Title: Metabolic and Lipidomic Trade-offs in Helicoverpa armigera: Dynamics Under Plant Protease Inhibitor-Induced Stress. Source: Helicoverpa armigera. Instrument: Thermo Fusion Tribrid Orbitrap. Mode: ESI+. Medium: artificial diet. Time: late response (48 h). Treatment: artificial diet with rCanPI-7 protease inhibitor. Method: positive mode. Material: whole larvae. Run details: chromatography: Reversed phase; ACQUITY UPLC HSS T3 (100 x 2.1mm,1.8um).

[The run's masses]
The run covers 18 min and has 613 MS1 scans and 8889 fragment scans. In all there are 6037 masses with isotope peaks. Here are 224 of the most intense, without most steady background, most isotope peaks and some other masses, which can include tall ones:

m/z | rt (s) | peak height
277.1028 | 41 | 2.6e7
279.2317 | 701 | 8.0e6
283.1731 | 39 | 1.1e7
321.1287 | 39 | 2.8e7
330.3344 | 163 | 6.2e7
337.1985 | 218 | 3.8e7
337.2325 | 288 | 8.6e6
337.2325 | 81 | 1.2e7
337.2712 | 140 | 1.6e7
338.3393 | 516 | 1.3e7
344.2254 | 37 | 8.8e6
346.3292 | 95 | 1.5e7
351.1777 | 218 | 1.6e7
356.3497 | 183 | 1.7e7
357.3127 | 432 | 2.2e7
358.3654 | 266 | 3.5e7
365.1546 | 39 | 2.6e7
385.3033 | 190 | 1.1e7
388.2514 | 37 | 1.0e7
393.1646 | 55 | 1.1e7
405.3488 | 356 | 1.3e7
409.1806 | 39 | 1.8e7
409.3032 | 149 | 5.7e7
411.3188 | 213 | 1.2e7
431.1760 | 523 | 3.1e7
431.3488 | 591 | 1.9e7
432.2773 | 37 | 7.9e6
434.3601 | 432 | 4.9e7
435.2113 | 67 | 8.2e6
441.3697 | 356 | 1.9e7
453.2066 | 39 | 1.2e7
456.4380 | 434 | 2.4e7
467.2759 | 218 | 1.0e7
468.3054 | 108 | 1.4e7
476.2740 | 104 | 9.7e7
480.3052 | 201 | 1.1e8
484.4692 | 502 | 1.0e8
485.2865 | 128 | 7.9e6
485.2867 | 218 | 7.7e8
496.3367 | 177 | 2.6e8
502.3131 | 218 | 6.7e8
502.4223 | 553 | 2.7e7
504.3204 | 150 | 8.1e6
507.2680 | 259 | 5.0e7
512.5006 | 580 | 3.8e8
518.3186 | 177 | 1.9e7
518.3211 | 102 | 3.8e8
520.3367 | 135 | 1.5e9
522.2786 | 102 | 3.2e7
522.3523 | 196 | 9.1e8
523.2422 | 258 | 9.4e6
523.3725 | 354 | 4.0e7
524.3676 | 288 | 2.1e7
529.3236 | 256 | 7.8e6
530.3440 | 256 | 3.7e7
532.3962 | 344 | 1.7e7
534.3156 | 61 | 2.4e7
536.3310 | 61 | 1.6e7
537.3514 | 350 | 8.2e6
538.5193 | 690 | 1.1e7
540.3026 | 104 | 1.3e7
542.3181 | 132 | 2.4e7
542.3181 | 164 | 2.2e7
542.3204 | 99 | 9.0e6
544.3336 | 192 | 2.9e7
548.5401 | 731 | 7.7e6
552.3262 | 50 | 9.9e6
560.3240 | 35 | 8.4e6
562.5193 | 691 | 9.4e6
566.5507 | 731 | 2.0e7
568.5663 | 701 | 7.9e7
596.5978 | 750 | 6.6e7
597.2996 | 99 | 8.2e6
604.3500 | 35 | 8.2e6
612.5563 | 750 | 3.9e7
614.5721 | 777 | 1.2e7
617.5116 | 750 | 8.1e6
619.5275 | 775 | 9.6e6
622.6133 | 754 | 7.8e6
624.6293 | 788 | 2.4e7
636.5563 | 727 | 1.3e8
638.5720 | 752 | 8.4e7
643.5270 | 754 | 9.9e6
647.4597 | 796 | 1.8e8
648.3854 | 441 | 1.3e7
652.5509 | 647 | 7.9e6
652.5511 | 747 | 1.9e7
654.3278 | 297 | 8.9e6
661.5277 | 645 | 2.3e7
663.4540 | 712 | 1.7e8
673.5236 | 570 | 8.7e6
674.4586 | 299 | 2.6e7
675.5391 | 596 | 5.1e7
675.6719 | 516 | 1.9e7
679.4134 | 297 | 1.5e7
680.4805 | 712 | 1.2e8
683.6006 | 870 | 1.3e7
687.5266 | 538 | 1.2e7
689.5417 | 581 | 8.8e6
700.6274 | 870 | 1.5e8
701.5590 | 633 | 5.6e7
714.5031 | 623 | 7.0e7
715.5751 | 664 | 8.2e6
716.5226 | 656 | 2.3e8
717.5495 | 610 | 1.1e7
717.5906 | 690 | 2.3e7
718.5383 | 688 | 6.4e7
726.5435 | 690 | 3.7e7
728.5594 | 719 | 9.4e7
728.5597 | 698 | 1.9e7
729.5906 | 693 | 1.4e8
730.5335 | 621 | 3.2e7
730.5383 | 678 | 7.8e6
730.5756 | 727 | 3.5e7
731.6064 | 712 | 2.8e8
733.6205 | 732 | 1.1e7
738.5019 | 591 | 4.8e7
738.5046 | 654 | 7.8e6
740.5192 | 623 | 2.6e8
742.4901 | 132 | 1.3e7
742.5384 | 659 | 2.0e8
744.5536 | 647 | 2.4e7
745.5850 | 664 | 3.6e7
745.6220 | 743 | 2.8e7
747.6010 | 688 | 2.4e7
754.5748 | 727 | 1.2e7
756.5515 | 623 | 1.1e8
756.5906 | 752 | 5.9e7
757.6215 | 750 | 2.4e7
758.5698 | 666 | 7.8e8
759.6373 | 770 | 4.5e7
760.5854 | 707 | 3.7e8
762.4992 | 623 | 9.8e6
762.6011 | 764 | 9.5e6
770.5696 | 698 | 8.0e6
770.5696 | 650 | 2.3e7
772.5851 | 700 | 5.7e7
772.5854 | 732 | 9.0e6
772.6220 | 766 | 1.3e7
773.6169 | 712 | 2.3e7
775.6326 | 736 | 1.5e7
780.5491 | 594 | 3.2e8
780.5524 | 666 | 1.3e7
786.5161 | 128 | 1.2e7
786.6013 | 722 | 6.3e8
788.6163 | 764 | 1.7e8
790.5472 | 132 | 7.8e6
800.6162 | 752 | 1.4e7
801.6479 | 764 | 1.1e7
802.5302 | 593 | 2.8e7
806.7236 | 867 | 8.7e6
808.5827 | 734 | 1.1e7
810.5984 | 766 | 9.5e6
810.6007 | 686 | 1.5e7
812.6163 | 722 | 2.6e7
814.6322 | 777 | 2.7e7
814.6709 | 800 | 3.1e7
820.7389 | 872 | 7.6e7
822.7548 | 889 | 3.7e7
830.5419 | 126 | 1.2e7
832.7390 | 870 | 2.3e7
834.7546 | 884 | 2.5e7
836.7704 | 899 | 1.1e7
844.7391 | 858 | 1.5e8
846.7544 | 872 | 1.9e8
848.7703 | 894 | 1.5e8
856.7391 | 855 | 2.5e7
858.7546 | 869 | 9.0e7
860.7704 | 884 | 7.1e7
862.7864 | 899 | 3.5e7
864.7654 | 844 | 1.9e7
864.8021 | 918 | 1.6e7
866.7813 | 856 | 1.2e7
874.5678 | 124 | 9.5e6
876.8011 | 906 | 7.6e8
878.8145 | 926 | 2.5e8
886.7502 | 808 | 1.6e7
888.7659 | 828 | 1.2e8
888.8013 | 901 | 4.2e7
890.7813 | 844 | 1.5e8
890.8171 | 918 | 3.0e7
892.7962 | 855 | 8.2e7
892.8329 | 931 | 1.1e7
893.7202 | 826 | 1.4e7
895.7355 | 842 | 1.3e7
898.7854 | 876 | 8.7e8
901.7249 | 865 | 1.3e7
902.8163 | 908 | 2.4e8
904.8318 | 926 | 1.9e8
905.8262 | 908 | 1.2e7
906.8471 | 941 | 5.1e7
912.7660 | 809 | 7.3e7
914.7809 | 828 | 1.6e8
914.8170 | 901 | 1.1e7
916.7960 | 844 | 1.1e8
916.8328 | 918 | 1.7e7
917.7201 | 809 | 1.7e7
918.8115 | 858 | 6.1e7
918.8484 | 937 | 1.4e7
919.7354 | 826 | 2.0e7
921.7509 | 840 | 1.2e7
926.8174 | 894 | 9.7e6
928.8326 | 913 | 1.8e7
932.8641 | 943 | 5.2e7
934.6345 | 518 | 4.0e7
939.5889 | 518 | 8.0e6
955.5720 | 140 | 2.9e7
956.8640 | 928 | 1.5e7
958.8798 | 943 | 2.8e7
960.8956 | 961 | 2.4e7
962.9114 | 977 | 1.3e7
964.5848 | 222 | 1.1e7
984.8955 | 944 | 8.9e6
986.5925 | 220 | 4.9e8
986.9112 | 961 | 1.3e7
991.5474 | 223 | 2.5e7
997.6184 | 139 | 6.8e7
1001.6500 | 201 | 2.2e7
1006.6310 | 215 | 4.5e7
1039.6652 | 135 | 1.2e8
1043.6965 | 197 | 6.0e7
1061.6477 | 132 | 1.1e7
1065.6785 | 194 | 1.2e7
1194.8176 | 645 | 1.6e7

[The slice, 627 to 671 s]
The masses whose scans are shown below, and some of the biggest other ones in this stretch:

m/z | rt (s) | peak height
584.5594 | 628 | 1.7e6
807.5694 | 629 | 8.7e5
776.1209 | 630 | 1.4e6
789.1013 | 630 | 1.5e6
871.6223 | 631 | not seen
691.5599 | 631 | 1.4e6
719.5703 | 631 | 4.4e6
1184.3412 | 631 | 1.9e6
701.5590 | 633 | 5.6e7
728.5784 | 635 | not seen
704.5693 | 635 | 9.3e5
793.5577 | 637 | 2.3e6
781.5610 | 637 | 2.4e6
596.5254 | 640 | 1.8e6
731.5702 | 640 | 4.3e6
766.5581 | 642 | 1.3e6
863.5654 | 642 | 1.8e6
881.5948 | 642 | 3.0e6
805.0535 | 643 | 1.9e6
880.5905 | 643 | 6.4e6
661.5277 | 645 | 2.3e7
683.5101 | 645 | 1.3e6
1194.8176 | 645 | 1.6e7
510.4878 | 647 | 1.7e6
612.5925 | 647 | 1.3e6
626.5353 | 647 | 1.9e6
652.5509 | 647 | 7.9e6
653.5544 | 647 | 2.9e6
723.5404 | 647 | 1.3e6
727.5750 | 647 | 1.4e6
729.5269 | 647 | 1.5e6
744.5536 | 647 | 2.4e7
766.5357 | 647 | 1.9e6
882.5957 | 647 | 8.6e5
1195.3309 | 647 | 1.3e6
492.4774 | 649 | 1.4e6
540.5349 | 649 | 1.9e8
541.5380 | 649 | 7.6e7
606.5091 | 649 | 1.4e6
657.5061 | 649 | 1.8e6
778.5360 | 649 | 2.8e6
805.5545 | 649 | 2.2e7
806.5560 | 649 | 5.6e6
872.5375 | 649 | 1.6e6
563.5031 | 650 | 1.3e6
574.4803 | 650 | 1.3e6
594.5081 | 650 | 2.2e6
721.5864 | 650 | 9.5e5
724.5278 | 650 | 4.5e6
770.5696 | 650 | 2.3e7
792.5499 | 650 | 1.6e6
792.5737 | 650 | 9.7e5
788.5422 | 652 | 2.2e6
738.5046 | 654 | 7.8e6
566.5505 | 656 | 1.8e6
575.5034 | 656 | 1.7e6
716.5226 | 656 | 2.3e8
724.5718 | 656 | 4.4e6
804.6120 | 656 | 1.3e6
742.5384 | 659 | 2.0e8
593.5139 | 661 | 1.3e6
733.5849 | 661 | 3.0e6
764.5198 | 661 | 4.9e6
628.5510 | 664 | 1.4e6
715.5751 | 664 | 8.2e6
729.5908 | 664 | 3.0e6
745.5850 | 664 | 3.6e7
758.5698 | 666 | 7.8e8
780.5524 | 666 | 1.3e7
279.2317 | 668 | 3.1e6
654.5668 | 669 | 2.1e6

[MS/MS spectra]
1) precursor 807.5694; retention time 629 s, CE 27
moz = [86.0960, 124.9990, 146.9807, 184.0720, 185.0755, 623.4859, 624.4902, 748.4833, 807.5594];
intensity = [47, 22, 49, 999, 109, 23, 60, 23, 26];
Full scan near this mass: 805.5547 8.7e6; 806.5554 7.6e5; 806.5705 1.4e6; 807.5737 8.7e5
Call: Likely the lipid PC 38:6 (C46H80NO8P, [M+H]+). What was isolated is the M+1 isotope of that ion.

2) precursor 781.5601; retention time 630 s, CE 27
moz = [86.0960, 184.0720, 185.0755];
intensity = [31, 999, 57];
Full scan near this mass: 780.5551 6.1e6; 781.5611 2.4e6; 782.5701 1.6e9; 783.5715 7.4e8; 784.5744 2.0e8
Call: Likely the lipid PC 36:5 (C44H78NO8P, [M+H]+). What was isolated is the M+1 isotope of that ion.

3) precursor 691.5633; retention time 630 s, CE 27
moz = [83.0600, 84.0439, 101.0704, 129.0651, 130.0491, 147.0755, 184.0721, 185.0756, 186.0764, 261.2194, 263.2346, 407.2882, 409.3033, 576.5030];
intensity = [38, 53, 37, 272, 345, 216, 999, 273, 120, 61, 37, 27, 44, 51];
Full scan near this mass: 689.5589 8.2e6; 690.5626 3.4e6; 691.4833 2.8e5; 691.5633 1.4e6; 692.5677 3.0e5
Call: Small ions: 147.0755 C5H11N2O3+, 130.0491 C5H8NO3+, 129.0651 C5H9N2O2+, 84.0439 C4H6NO+. Formula: undetermined. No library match.

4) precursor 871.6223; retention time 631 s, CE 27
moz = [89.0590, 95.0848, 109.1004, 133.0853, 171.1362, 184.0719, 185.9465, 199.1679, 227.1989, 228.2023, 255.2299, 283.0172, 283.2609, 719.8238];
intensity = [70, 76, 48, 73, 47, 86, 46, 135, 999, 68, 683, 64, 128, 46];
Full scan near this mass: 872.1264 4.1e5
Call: Small ions: 95.0848 C7H11+, 89.0590 C4H9O2+. Formula: undetermined. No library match.

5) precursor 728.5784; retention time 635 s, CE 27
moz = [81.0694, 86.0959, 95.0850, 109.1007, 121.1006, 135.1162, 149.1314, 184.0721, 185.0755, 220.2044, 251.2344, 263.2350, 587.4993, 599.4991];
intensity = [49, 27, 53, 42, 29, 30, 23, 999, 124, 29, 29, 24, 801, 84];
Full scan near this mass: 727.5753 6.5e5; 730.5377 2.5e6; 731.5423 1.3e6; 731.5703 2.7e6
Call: Lipid SM 36:3;O2 (C41H79N2O6P, [M+H]+); chains and positions are not fixed. What was isolated is the M+1 isotope of that ion.

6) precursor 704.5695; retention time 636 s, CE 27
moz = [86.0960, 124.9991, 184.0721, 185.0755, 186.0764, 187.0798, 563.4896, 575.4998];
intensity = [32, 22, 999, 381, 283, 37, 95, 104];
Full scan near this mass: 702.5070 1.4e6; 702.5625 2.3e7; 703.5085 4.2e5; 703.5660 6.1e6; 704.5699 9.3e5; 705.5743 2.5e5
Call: Best ion formula, uncertain: C38H79N3O6P+. Another ion of the same compound would help confirm this.
Fragment ions: 184.0721 C5H15NO4P+

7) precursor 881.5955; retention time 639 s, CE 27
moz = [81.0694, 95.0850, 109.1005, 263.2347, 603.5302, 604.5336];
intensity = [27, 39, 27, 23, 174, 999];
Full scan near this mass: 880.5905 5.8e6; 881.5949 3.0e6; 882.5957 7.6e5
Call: Lipid PI 36:2 (C45H83O13P, [M+NH4]+); chains and positions are not fixed. What was isolated is the M+1 isotope of that ion.

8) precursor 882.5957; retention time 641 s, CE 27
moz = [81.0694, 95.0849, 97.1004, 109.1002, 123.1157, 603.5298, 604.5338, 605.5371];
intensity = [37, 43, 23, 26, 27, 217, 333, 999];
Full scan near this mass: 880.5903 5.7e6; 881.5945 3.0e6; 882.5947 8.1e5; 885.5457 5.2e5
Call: Likely the lipid PI 36:2 (C45H83O13P, [M+NH4]+). What was isolated is the M+2 isotope of that ion.

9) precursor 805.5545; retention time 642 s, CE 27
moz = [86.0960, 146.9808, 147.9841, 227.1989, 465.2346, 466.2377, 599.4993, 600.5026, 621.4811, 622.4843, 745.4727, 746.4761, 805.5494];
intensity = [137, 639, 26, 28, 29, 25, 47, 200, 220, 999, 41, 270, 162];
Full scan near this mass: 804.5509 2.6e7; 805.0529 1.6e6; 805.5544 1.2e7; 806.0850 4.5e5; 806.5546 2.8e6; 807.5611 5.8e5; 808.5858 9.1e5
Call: Likely the lipid PC 36:4 (C44H80NO8P, [M+Na]+). What was isolated is the M+1 isotope of that ion.

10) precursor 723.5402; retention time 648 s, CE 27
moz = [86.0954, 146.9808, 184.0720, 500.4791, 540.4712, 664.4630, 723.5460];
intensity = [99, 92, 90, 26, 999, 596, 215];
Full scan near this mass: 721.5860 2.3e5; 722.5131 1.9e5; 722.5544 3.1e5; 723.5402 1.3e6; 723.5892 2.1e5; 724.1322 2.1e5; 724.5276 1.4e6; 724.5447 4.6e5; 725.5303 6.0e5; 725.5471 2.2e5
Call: Lipid SM 34:2;O2 (C39H77N2O6P, [M+Na]+); chains and positions are not fixed.
Fragment ions: 86.0954 C5H12N+ | 146.9808 C2H5NaO4P+ | 664.4630 C36H68NNaO6P+ (loss of C3H9N)

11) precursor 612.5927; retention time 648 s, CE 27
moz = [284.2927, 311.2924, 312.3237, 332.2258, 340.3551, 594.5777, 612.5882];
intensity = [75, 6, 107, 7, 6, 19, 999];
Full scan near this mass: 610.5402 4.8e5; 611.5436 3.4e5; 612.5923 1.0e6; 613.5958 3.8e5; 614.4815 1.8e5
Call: Composition C38H78NO4+; not identified further. Likely class: Sphingolipids.
Fragment ions: 284.2927 C18H38NO+ | 311.2924 C20H39O2+ | 312.3237 C20H42NO+ | 340.3551 C22H46NO+ | 594.5777 C38H76NO3+ (loss of H2O) | 612.5882 C38H78NO4+ (precursor)

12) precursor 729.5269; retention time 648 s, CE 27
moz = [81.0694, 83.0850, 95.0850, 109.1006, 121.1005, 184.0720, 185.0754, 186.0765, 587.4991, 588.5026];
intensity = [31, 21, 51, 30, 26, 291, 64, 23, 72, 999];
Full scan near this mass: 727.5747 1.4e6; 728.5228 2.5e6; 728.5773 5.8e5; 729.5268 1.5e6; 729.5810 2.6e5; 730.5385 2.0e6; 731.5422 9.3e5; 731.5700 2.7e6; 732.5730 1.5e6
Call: Best ion formula, uncertain: C42H74NaO8+. Another ion of the same compound would help confirm this.
Fragment ions: 95.0850 C7H11+

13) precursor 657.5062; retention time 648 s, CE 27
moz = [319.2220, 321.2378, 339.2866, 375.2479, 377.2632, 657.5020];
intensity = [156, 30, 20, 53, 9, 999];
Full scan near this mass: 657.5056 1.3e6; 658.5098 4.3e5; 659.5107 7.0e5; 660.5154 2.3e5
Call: Best ion formula, uncertain: C39H70NaO6+.
Fragment ions: 319.2220 C18H32NaO3+ | 321.2378 C18H34NaO3+ | 375.2479 C21H36NaO4+ | 377.2632 C21H38NaO4+ | 657.5020 C39H70NaO6+ (precursor)

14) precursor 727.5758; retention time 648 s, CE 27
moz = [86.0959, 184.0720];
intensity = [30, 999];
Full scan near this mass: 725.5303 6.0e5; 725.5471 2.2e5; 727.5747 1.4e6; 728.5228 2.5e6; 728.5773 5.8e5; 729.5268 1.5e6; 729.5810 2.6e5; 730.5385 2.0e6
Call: C41H80N2O6P+; most likely C41H79N2O6P as [M+H]+. No structure assigned.
Fragment ions: 184.0720 C5H15NO4P+

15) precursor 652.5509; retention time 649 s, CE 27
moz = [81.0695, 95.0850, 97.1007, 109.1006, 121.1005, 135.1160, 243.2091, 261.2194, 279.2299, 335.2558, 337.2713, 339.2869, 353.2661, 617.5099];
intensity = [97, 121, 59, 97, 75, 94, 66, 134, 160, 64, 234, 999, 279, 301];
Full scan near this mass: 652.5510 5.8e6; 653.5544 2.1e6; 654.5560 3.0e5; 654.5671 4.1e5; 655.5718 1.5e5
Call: Best ion formula, uncertain: C39H74NO6+.
Fragment ions: 81.0695 C6H9+ | 95.0850 C7H11+ | 97.1007 C7H13+ | 109.1006 C8H13+ | 121.1005 C9H13+ | 135.1160 C10H15+ | 243.2091 C18H27+ | 261.2194 C18H29O+ | 279.2299 C18H31O2+ | 335.2558 C21H35O3+ | 337.2713 C21H37O3+ | 339.2869 C21H39O3+ | 353.2661 C21H37O4+ | 617.5099 C39H69O5+ (loss of H2O + NH3)

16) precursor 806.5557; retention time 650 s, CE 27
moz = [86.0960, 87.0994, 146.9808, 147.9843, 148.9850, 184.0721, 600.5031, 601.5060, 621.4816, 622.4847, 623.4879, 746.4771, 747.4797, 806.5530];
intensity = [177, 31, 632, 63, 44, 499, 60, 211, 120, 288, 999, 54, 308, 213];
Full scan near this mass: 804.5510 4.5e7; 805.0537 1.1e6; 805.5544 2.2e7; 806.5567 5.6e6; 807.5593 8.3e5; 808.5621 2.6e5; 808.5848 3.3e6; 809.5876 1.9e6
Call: Losses from the precursor: C3H9N to 747.4797. Small ions: 86.0960 C5H12N+. Formula: undetermined. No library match.

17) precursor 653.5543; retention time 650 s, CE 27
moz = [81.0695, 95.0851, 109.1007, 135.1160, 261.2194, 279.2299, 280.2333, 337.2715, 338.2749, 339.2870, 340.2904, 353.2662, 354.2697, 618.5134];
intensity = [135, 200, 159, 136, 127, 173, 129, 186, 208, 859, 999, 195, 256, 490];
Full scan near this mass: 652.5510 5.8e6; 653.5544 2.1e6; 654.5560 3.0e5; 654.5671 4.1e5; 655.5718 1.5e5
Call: Composition C39H74NO6+; not identified further. What was isolated is the M+1 isotope of that ion.

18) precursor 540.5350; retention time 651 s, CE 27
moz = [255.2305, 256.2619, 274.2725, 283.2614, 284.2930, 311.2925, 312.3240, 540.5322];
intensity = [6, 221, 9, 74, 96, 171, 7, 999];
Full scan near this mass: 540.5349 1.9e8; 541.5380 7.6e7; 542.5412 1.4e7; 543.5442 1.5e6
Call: Composition C34H70NO3+; not identified further.
Fragment ions: 256.2619 C16H34NO+ | 283.2614 C18H35O2+ | 284.2930 C18H38NO+ | 311.2925 C20H39O2+ | 540.5322 C34H70NO3+ (precursor)

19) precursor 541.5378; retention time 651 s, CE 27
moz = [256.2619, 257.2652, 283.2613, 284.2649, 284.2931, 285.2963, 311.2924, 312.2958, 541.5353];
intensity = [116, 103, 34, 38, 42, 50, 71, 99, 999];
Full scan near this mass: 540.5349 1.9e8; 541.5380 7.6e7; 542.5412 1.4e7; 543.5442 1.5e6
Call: Best ion formula, uncertain: C34H70NO3+. What was isolated is the M+1 isotope of that ion.

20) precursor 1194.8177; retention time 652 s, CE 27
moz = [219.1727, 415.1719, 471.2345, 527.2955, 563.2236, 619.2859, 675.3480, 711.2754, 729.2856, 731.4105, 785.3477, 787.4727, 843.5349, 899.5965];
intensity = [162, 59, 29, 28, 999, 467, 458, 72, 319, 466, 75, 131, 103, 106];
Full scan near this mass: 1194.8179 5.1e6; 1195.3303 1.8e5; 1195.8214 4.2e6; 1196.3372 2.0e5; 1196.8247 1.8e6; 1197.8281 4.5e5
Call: Best ion formula, uncertain: C73H112NO12+.
Fragment ions: 219.1727 C15H23O+ | 415.1719 C23H27O7+ | 675.3480 C40H51O9+ | 729.2856 C41H45O12+ | 731.4105 C44H59O9+ | 785.3477 C45H53O12+ | 787.4727 C48H67O9+ | 843.5349 C52H75O9+ | 899.5965 C56H83O9+

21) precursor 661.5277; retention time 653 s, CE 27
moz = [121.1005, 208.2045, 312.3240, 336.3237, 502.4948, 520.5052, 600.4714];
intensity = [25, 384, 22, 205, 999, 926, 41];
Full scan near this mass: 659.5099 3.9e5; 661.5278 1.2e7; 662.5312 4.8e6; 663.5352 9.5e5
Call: C36H73N2O6P, [M+H]+: PE-Cer 14:1;O2/20:0 or an isomer (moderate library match).
Fragment ions: 121.1005 C9H13+ | 502.4948 C34H64NO+ | 520.5052 C34H66NO2+ | 600.4714 C34H67NO5P+ (loss of C2H7NO)

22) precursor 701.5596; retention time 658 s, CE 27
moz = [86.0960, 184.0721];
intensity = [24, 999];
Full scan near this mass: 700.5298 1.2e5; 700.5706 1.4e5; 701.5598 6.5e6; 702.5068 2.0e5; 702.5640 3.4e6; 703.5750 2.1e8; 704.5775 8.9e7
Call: C39H78N2O6P+; most likely C39H77N2O6P as [M+H]+. No structure assigned.
Fragment ions: 184.0721 C5H15NO4P+

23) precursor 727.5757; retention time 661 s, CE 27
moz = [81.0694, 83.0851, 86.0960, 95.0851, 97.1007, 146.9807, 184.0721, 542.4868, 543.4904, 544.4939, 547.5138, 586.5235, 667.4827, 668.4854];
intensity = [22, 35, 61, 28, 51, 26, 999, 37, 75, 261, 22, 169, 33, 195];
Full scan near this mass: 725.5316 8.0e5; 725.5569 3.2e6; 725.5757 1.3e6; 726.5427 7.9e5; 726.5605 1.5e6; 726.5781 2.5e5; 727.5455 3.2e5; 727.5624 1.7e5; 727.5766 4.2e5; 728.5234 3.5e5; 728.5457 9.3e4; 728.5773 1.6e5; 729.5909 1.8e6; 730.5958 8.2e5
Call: Composition C41H80N2O6P+; not identified further. Another ion of the same compound would help confirm this.
Fragment ions: 86.0960 C5H12N+ | 97.1007 C7H13+ | 184.0721 C5H15NO4P+

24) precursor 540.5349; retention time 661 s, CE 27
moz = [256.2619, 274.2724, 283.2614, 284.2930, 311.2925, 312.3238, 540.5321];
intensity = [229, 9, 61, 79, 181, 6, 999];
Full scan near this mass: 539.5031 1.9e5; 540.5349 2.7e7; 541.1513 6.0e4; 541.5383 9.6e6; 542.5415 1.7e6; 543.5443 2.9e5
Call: Composition C34H70NO3+; not identified further.
Fragment ions: 256.2619 C16H34NO+ | 283.2614 C18H35O2+ | 284.2930 C18H38NO+ | 311.2925 C20H39O2+ | 540.5321 C34H70NO3+ (precursor)

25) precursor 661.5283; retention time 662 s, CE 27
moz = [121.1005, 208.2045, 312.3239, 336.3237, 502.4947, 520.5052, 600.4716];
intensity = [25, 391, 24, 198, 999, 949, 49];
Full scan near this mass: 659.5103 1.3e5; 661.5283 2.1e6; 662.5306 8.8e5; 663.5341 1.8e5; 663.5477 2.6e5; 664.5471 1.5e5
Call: C36H73N2O6P, [M+H]+: PE-Cer 14:1;O2/20:0 or an isomer (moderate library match). Double-bond positions are not determined.
Fragment ions: 121.1005 C9H13+ | 502.4947 C34H64NO+ | 520.5052 C34H66NO2+ | 600.4716 C34H67NO5P+ (loss of C2H7NO)

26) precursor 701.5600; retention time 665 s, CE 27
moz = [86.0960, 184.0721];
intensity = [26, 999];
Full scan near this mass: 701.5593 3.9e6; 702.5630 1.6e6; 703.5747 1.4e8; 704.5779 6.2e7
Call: C39H78N2O6P+; most likely C39H77N2O6P as [M+H]+. No structure assigned.
Fragment ions: 184.0721 C5H15NO4P+

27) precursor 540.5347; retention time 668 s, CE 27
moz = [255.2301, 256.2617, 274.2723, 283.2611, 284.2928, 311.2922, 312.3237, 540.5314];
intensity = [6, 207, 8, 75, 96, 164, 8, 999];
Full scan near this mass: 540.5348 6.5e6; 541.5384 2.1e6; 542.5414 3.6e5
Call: Composition C34H70NO3+; not identified further.
Fragment ions: 256.2617 C16H34NO+ | 283.2611 C18H35O2+ | 284.2928 C18H38NO+ | 311.2922 C20H39O2+ | 540.5314 C34H70NO3+ (precursor)

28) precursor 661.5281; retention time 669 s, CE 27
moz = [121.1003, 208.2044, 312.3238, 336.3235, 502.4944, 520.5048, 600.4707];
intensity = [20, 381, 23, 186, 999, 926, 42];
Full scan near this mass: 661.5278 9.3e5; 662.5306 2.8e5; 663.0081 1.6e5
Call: [M+H]+ of C36H73N2O6P. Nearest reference: PE-Cer 14:1;O2/20:0; the fit is partial.
Fragment ions: 121.1003 C9H13+ | 502.4944 C34H64NO+ | 520.5048 C34H66NO2+ | 600.4707 C34H67NO5P+ (loss of C2H7NO)

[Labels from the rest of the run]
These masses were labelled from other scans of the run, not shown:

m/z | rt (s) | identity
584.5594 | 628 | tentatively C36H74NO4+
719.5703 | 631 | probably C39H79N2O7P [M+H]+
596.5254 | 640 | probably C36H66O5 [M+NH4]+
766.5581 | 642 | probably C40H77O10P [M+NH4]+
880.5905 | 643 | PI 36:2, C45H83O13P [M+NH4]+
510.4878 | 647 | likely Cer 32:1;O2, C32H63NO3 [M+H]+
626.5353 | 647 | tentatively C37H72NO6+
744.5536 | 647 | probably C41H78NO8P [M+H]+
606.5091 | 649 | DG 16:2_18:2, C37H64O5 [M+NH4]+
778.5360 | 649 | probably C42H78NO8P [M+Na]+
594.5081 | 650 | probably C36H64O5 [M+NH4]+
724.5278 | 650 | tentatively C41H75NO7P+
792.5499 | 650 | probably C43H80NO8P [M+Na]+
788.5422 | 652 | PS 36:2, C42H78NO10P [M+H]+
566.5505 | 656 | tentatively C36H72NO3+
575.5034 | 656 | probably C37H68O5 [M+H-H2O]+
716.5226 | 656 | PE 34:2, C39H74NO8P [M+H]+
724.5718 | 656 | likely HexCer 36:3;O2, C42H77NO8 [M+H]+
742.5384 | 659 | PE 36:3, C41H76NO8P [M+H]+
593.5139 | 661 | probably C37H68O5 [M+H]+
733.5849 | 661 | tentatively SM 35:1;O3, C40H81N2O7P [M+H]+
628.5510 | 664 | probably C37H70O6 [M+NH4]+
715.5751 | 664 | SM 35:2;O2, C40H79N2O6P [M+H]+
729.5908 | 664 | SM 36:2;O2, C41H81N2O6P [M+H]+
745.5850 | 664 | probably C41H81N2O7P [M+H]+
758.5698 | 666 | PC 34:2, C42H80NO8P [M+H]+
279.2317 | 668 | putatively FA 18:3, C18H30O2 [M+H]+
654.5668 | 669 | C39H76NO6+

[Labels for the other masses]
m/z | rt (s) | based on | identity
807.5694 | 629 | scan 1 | perhaps an isotope peak of C46H81NO8P+
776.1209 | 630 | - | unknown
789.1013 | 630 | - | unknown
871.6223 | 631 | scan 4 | unknown
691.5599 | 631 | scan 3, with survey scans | probably an isotope peak of 689.5576
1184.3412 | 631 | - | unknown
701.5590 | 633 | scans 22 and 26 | probably C39H77N2O6P [M+H]+
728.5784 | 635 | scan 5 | perhaps an isotope peak of C41H80N2O6P+ (not in the survey scan, so doubtful)
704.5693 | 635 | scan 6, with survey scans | probably an isotope peak of 701.5590, and not the ion that its scan alone suggests
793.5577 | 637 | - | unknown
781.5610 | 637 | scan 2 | perhaps an isotope peak of C44H79NO8P+
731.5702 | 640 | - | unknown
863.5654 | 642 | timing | probably [M+H]+ of the molecule that gives 880.5905 (PI 36:2)
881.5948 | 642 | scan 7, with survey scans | probably an isotope peak of 880.5905
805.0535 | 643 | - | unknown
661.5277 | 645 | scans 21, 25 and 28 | tentatively PE-Cer 14:1;O2/20:0 or an isomer, C36H73N2O6P [M+H]+
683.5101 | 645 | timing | probably [M+Na]+ of the molecule that gives 661.5277 (tentatively PE-Cer 14:1;O2/20:0 or an isomer)
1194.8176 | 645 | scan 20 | tentatively C73H112NO12+
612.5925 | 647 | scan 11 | C38H78NO4+
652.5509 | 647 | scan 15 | tentatively C39H74NO6+
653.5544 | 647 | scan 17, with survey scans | probably an isotope peak of 652.5509
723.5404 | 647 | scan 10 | SM 34:2;O2, C39H77N2O6P [M+Na]+
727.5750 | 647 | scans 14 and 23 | probably C41H79N2O6P [M+H]+
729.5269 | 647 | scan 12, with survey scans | probably an isotope peak of 728.5230, and not the ion that its scan alone suggests
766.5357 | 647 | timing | probably [M+Na]+ of the molecule that gives 744.5536 (C41H78NO8P)
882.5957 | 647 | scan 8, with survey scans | probably an isotope peak of 880.5905
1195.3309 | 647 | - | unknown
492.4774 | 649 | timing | probably [M+H-H2O]+ of the molecule that gives 510.4878 (likely Cer 32:1;O2)
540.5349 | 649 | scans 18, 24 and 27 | C34H70NO3+
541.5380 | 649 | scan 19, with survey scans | probably an isotope peak of 540.5349
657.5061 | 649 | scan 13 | tentatively C39H70NaO6+
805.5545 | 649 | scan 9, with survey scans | probably an isotope peak of 804.5510
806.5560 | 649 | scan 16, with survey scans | probably an isotope peak of 804.5510
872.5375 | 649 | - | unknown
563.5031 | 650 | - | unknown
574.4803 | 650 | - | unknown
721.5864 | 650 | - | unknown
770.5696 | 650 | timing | probably [M+H]+ of the molecule that gives 792.5499 (C43H80NO8P)
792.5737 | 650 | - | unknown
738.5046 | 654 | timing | probably [M+Na]+ of the molecule that gives 716.5226 (PE 34:2)
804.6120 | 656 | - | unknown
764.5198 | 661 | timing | probably [M+Na]+ of the molecule that gives 742.5384 (PE 36:3)
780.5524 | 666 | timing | probably [M+Na]+ of the molecule that gives 758.5698 (PC 34:2)

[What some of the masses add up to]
- At 643 s, 2 masses probably come from one molecule, PI 36:2 (C45H83O13P): 880.5905 [M+NH4]+ and 863.5654 [M+H]+.
- At 645 s, 2 masses probably come from one molecule, tentatively PE-Cer 14:1;O2/20:0 or an isomer (C36H73N2O6P): 661.5277 [M+H]+ and 683.5101 [M+Na]+.
- At 647 s, 2 masses probably come from one molecule, likely Cer 32:1;O2 (C32H63NO3): 510.4878 [M+H]+ and 492.4774 [M+H-H2O]+.
- At 647 s, 2 masses probably come from one molecule, C41H78NO8P: 744.5536 [M+H]+ and 766.5357 [M+Na]+.
- At 650 s, 2 masses probably come from one molecule, C43H80NO8P: 792.5499 [M+Na]+ and 770.5696 [M+H]+.
- At 656 s, 2 masses probably come from one molecule, PE 34:2 (C39H74NO8P): 716.5226 [M+H]+ and 738.5046 [M+Na]+.
- At 659 s, 2 masses probably come from one molecule, PE 36:3 (C41H76NO8P): 742.5384 [M+H]+ and 764.5198 [M+Na]+.
- At 666 s, 2 masses probably come from one molecule, PC 34:2 (C42H80NO8P): 758.5698 [M+H]+ and 780.5524 [M+Na]+.